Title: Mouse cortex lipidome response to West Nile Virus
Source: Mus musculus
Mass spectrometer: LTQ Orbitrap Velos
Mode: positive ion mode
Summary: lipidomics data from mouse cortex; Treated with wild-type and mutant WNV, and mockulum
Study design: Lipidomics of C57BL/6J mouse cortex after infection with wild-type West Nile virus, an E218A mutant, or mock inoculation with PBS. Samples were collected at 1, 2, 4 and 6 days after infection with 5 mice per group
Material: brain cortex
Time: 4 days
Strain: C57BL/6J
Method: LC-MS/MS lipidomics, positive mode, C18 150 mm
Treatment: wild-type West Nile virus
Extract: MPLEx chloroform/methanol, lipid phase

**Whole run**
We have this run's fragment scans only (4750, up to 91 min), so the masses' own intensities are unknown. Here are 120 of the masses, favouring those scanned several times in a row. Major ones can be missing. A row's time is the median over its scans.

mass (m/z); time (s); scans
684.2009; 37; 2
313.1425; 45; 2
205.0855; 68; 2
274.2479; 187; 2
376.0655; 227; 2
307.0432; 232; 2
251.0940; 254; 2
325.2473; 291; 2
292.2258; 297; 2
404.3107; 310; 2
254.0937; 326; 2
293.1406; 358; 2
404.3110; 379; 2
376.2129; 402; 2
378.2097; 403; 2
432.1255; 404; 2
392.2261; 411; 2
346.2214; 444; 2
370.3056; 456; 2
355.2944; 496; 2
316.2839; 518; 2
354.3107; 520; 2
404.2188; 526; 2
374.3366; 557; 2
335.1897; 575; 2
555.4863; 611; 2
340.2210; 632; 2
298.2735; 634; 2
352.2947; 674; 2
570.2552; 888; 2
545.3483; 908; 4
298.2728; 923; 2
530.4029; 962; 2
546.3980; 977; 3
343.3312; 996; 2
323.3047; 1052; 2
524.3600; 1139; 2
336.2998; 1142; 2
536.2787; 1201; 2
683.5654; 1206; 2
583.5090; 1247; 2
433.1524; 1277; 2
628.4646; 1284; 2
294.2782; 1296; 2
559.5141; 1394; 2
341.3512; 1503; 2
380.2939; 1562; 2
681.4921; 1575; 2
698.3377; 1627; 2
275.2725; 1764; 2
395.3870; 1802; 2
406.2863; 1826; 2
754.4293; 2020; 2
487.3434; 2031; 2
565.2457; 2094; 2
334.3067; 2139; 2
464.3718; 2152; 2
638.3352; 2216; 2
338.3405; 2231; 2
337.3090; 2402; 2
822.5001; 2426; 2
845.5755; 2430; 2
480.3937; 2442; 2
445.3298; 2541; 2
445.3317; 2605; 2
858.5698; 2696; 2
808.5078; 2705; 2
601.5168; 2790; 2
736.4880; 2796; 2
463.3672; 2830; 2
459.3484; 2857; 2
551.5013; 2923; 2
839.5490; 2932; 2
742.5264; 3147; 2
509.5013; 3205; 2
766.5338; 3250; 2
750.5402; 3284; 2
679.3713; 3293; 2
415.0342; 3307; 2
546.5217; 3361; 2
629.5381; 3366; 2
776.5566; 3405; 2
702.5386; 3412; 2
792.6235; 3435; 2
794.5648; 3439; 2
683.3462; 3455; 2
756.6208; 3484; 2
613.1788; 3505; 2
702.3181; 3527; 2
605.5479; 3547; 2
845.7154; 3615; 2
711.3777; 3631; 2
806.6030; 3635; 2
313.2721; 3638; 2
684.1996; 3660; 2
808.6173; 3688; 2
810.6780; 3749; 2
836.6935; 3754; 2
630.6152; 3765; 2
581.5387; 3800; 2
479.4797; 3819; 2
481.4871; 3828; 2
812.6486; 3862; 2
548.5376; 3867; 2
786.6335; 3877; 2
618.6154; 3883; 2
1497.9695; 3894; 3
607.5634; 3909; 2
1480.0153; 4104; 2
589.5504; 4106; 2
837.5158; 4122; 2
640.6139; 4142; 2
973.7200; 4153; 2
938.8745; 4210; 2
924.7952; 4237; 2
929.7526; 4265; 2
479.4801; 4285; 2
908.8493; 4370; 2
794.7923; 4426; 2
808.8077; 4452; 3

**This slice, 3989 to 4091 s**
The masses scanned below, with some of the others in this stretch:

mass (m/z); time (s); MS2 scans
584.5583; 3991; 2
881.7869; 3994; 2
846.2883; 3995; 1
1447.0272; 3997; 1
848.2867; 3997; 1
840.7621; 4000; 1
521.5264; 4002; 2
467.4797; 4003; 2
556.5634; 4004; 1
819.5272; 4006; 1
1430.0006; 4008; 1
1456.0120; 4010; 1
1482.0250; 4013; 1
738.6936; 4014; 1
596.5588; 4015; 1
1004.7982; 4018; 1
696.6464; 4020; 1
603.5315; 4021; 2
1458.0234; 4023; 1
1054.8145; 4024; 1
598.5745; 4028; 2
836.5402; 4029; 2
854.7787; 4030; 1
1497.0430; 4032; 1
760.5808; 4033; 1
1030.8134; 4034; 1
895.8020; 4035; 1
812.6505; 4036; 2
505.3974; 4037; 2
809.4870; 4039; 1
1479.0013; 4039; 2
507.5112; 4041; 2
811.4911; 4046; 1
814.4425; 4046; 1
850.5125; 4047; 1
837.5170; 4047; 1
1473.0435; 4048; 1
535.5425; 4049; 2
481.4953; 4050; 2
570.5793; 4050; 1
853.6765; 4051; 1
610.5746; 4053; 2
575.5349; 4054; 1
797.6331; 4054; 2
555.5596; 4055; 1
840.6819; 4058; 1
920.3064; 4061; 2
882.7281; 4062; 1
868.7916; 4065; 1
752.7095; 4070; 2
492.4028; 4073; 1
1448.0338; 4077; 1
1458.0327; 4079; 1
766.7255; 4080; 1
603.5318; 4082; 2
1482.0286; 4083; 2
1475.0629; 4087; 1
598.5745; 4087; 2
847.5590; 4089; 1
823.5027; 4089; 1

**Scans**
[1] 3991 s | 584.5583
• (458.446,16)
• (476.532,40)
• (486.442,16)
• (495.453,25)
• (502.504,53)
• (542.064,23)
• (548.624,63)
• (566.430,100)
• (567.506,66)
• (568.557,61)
Ion formula probably C36H74NO4+. This scan alone may not settle the call.

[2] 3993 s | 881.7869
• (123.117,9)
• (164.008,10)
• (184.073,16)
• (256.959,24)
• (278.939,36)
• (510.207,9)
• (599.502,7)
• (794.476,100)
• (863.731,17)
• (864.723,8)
Ion formula probably C53H105N2O7+. Another ion of the same compound would help confirm this. Some main peaks are unassigned, so the spectrum may be mixed.

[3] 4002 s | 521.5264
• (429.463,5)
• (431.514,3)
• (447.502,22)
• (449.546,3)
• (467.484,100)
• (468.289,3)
Reads as inorganic or metal-containing ion. This scan alone may not settle the call. (p = 0.78)

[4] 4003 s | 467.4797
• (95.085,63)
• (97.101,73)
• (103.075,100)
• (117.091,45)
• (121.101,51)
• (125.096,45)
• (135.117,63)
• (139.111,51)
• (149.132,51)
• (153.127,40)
Likely formula C31H62O2 ([M+H]+, ion C31H63O2+). (p = 0.76). Likely class: Fatty Acyls.
Assigned peaks:
  m/z 95.085 C7H11+
  m/z 97.101 C7H13+
  m/z 103.075 C5H11O2+
  m/z 117.091 C6H13O2+
  m/z 121.101 C9H13+
  m/z 125.096 C8H13O+
  m/z 135.117 C10H15+
  m/z 139.111 C9H15O+
  m/z 149.132 C11H17+
  m/z 153.127 C10H17O+
Ranked candidates for C31H62O2 [M+H]+:
  0.12 Methyl triacontanoate, CCCCCCCCCCCCCCCCCCCCCCCCCCCCCC(=O)OC
  0.88 not listed

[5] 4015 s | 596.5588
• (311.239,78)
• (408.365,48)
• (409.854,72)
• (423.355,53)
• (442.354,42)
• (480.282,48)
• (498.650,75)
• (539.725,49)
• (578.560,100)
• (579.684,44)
Ion formula probably C37H74NO4+.

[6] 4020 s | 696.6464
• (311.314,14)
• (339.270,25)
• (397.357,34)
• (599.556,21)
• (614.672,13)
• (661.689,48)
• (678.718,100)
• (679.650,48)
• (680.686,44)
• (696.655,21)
Ion formula probably C43H86NO5+. Some main peaks are unassigned, so the spectrum may be mixed.

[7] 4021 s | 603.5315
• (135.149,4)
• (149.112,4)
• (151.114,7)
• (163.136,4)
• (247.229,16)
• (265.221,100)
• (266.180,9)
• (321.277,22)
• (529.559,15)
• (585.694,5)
The ion is C39H71O4+. This scan alone may not settle the call.

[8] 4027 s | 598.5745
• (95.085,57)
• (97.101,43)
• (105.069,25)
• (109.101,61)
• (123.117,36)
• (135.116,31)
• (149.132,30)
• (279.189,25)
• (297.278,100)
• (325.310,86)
Likely formula C37H72O4 ([M+NH4]+, ion C37H76NO4+). (p = 0.71).
Assigned peaks:
  m/z 95.085 C7H11+
  m/z 97.101 C7H13+
  m/z 105.069 C8H9+
  m/z 109.101 C8H13+
  m/z 123.117 C9H15+
  m/z 149.132 C11H17+
  m/z 297.278 C19H37O2+
  m/z 325.310 C21H41O2+

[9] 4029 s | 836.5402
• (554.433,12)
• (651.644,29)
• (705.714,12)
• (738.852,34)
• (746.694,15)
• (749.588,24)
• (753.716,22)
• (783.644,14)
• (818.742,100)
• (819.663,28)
The ion is C46H79NO10P+. This scan alone may not settle the call.

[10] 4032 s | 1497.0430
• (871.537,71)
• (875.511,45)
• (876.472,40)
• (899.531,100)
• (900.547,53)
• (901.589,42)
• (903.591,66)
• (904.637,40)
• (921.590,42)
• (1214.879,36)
Ion formula probably C81H153NNaO17P2+. Another ion of the same compound would help confirm this. Some main peaks are unassigned, so the spectrum may be mixed.

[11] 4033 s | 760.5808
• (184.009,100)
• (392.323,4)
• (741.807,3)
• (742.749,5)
The ion is C42H83NO8P+. This scan alone may not settle the call.

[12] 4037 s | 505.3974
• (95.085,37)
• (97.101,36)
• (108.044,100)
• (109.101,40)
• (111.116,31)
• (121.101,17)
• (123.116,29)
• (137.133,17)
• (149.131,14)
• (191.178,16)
Candidate ion formulas, none certain: C30H53N2O4+ 0.87. The first would be C30H52N2O4 as [M+H]+. If C30H53N2O4+: assigned ions: 191.178 C14H23+, 149.131 C11H17+, 137.133 C10H17+, 123.116 C9H15+, 121.101 C9H13+, 111.116 C8H15+, 109.101 C8H13+, 108.044 C6H6NO+, 97.101 C7H13+, 95.085 C7H11+. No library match.

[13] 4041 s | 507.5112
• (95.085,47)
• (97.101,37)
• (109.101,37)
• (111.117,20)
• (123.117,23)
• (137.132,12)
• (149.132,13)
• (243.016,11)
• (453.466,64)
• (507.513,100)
Ion formula probably C34H67O2+. (p = 0.52).
Assigned peaks:
  m/z 95.085 C7H11+
  m/z 97.101 C7H13+
  m/z 109.101 C8H13+
  m/z 111.117 C8H15+
  m/z 123.117 C9H15+
  m/z 137.132 C10H17+
  m/z 149.132 C11H17+
  m/z 453.466 C30H61O2+ (loss of C4H6)
  m/z 507.513 C34H67O2+ (precursor)

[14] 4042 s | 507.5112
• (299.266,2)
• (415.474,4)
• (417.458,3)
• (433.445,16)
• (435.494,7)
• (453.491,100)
Ion formula probably C34H67O2+. This scan alone may not settle the call. Some main peaks are unassigned, so the spectrum may be mixed.

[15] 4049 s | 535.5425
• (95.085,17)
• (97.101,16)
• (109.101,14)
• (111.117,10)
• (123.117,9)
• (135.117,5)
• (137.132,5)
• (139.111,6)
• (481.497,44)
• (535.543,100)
Reads as inorganic or metal-containing ion. This scan alone may not settle the call. (p = 0.78)

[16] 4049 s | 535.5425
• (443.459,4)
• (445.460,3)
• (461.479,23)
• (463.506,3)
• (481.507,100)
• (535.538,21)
Reads as inorganic or metal-containing ion. This scan alone may not settle the call. (p = 0.78)

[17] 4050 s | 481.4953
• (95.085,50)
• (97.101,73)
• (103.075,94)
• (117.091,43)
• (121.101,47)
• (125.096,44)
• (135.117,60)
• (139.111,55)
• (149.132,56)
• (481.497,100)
[M+H]+ of C32H64O2; a weak lead is Methyl hentriacontanoate, CCCCCCCCCCCCCCCCCCCCCCCCCCCCCCC(=O)OC or something close to it. (p = 0.51). Likely class: Fatty Acyls.
Assigned peaks:
  m/z 95.085 C7H11+
  m/z 97.101 C7H13+
  m/z 103.075 C5H11O2+
  m/z 117.091 C6H13O2+
  m/z 121.101 C9H13+
  m/z 125.096 C8H13O+
  m/z 135.117 C10H15+
  m/z 139.111 C9H15O+
  m/z 149.132 C11H17+
  m/z 481.497 C32H65O2+ (precursor)
Ranked candidates for C32H64O2 [M+H]+:
  0.21 Methyl hentriacontanoate, CCCCCCCCCCCCCCCCCCCCCCCCCCCCCCC(=O)OC
  0.05 ethyl triacontanoate, CCCCCCCCCCCCCCCCCCCCCCCCCCCCCC(=O)OCC
  0.04 hexyl hexacosanoate, CCCCCCCCCCCCCCCCCCCCCCCCCC(=O)OCCCCCC
  0.70 not listed

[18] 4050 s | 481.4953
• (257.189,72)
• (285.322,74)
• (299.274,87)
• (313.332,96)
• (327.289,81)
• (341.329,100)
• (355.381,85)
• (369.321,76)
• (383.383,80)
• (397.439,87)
Ion formula probably C32H65O2+. This scan alone may not settle the call. Some main peaks are unassigned, so the spectrum may be mixed.

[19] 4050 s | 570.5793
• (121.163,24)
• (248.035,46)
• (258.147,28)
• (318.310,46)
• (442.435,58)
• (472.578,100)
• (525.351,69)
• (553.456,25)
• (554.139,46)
Ion formula probably C36H76NO3+. This scan alone may not settle the call.

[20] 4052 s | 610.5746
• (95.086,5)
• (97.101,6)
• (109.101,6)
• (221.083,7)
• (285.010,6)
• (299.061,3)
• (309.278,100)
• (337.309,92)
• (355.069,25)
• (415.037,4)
Ion formula probably C38H76NO4+. (p = 0.66).
Assigned peaks:
  m/z 95.086 C7H11+
  m/z 97.101 C7H13+
  m/z 109.101 C8H13+
  m/z 309.278 C20H37O2+
  m/z 337.309 C22H41O2+

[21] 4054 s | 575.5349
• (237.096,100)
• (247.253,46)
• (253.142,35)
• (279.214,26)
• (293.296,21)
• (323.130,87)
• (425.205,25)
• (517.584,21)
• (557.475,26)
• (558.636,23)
Ion formula probably C36H72NaO3+. Another ion of the same compound would help confirm this.

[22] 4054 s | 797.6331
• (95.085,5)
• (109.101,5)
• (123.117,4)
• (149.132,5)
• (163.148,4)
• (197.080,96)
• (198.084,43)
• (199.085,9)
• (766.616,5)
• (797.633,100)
By mass alone: 149.132 C11H17+, 109.101 C8H13+. No formula scored well. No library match.

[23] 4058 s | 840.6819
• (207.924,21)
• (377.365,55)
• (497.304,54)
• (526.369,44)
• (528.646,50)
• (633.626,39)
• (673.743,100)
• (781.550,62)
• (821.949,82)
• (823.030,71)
Tentatively the lipid PE 44:1 (C49H96NO8P, [M+H-H2O]+).

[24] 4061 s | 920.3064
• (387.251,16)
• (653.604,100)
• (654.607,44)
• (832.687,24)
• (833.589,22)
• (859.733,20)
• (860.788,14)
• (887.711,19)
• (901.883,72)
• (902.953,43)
Reads as siloxane background ion. This scan alone may not settle the call. (p = 0.93)

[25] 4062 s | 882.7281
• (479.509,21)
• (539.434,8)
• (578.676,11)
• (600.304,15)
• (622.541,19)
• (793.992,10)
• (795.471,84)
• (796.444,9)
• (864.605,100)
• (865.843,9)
The ion is C59H96NO4+. This scan alone may not settle the call.

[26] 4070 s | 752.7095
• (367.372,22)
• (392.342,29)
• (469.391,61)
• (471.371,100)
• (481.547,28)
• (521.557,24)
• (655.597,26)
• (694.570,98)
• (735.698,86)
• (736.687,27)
Ion formula probably C47H94NO5+.

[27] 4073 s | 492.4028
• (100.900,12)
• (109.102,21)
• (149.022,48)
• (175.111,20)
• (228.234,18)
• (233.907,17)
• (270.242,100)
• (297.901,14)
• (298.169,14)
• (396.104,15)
Ion formula probably C30H54NO4+. (p = 0.79).
Assigned peaks:
  m/z 109.102 C8H13+
  m/z 149.022 C8H5O3+
  m/z 175.111 C12H15O+
  m/z 270.242 C16H32NO2+

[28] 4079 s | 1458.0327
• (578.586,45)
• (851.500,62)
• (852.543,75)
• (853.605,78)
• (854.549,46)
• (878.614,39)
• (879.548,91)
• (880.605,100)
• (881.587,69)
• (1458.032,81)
Ion formula probably C81H151O17P2+. Another ion of the same compound would help confirm this. Some main peaks are unassigned, so the spectrum may be mixed.

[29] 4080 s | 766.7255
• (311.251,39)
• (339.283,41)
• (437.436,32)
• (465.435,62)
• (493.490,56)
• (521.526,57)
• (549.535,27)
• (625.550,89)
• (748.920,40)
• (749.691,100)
Ion formula probably C48H96NO5+.

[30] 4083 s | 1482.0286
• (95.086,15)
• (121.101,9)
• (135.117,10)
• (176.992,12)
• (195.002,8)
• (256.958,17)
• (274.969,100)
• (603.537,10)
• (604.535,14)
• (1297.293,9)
Ion formula probably C81H150NaO17P2+. (p = 0.75) Likely class: Glycerophospholipids. The selected precursor is its M+2 isotope peak.

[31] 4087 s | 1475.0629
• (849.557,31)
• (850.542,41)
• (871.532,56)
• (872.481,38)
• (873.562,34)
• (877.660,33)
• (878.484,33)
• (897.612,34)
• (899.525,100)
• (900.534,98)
Ion formula probably C81H154NO17P2+. Some main peaks are unassigned, so the spectrum may be mixed.

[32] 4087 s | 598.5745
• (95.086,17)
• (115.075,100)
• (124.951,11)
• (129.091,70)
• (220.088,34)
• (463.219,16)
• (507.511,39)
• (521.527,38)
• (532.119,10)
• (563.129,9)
Ion formula probably C37H76NO4+. (p = 0.72).
Assigned peaks:
  m/z 95.086 C7H11+
  m/z 115.075 C6H11O2+
  m/z 129.091 C7H13O2+
  m/z 507.511 C34H67O2+ (loss of C3H9NO2)
  m/z 521.527 C35H69O2+ (loss of C2H7NO2)

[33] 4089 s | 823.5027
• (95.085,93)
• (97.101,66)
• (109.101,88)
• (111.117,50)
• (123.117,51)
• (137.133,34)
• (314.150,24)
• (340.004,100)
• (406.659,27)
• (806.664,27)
By mass alone: 137.133 C10H17+, 123.117 C9H15+, 111.117 C8H15+, 109.101 C8H13+, 97.101 C7H13+, 95.085 C7H11+. No formula scored well. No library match.

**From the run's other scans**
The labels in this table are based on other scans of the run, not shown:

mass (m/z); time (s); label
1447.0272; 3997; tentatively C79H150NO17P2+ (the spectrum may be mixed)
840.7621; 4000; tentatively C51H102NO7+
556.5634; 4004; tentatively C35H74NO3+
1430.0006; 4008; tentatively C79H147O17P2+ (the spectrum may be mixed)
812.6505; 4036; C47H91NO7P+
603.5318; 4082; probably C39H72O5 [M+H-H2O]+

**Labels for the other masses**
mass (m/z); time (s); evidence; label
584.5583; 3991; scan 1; tentatively C36H74NO4+
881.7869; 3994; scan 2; tentatively C53H105N2O7+ (the spectrum may be mixed)
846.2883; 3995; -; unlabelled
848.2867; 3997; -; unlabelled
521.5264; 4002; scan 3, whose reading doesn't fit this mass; unlabelled
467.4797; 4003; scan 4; probably C31H62O2 [M+H]+
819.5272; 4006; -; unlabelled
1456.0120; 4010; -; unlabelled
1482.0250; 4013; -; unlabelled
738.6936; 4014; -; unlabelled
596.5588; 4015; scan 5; tentatively C37H74NO4+
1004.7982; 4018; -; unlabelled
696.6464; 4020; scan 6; tentatively C43H86NO5+ (the spectrum may be mixed)
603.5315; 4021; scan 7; probably C39H71O4+
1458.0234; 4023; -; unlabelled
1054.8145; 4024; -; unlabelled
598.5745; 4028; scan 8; probably C37H72O4 [M+NH4]+
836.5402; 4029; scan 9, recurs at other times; probably C46H79NO10P+ (perhaps background, or a peak's tail)
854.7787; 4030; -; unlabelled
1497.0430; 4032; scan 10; tentatively C81H153NNaO17P2+ (the spectrum may be mixed)
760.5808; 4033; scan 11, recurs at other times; probably C42H83NO8P+ (perhaps background, or a peak's tail)
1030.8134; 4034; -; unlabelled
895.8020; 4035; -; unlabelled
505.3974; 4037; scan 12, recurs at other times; unlabelled (perhaps background, or a peak's tail)
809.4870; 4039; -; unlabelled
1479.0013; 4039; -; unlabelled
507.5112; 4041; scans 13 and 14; tentatively C34H67O2+
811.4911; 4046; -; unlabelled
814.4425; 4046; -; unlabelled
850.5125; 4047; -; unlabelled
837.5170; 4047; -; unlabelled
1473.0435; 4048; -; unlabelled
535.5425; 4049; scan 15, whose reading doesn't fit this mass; unlabelled
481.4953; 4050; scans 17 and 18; tentatively Methyl hentriacontanoate or an isomer, C32H64O2 [M+H]+
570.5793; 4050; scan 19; tentatively C36H76NO3+
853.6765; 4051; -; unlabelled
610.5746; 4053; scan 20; tentatively C38H76NO4+
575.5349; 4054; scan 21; tentatively C36H72NaO3+
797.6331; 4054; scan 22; unlabelled
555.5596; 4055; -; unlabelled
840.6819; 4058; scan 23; tentatively PE 44:1, C49H96NO8P [M+H-H2O]+
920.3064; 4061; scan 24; probably a siloxane background ion
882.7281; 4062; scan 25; probably C59H96NO4+
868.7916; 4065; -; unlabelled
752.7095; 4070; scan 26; tentatively C47H94NO5+
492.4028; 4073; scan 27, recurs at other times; tentatively C30H54NO4+ (perhaps background, or a peak's tail)
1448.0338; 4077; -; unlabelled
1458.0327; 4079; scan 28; tentatively C81H151O17P2+ (the spectrum may be mixed)
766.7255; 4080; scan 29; tentatively C48H96NO5+
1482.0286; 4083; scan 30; perhaps an isotope peak of C81H150NaO17P2+
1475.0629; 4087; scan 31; tentatively C81H154NO17P2+ (the spectrum may be mixed)
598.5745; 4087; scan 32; tentatively C37H76NO4+
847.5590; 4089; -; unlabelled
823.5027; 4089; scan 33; unlabelled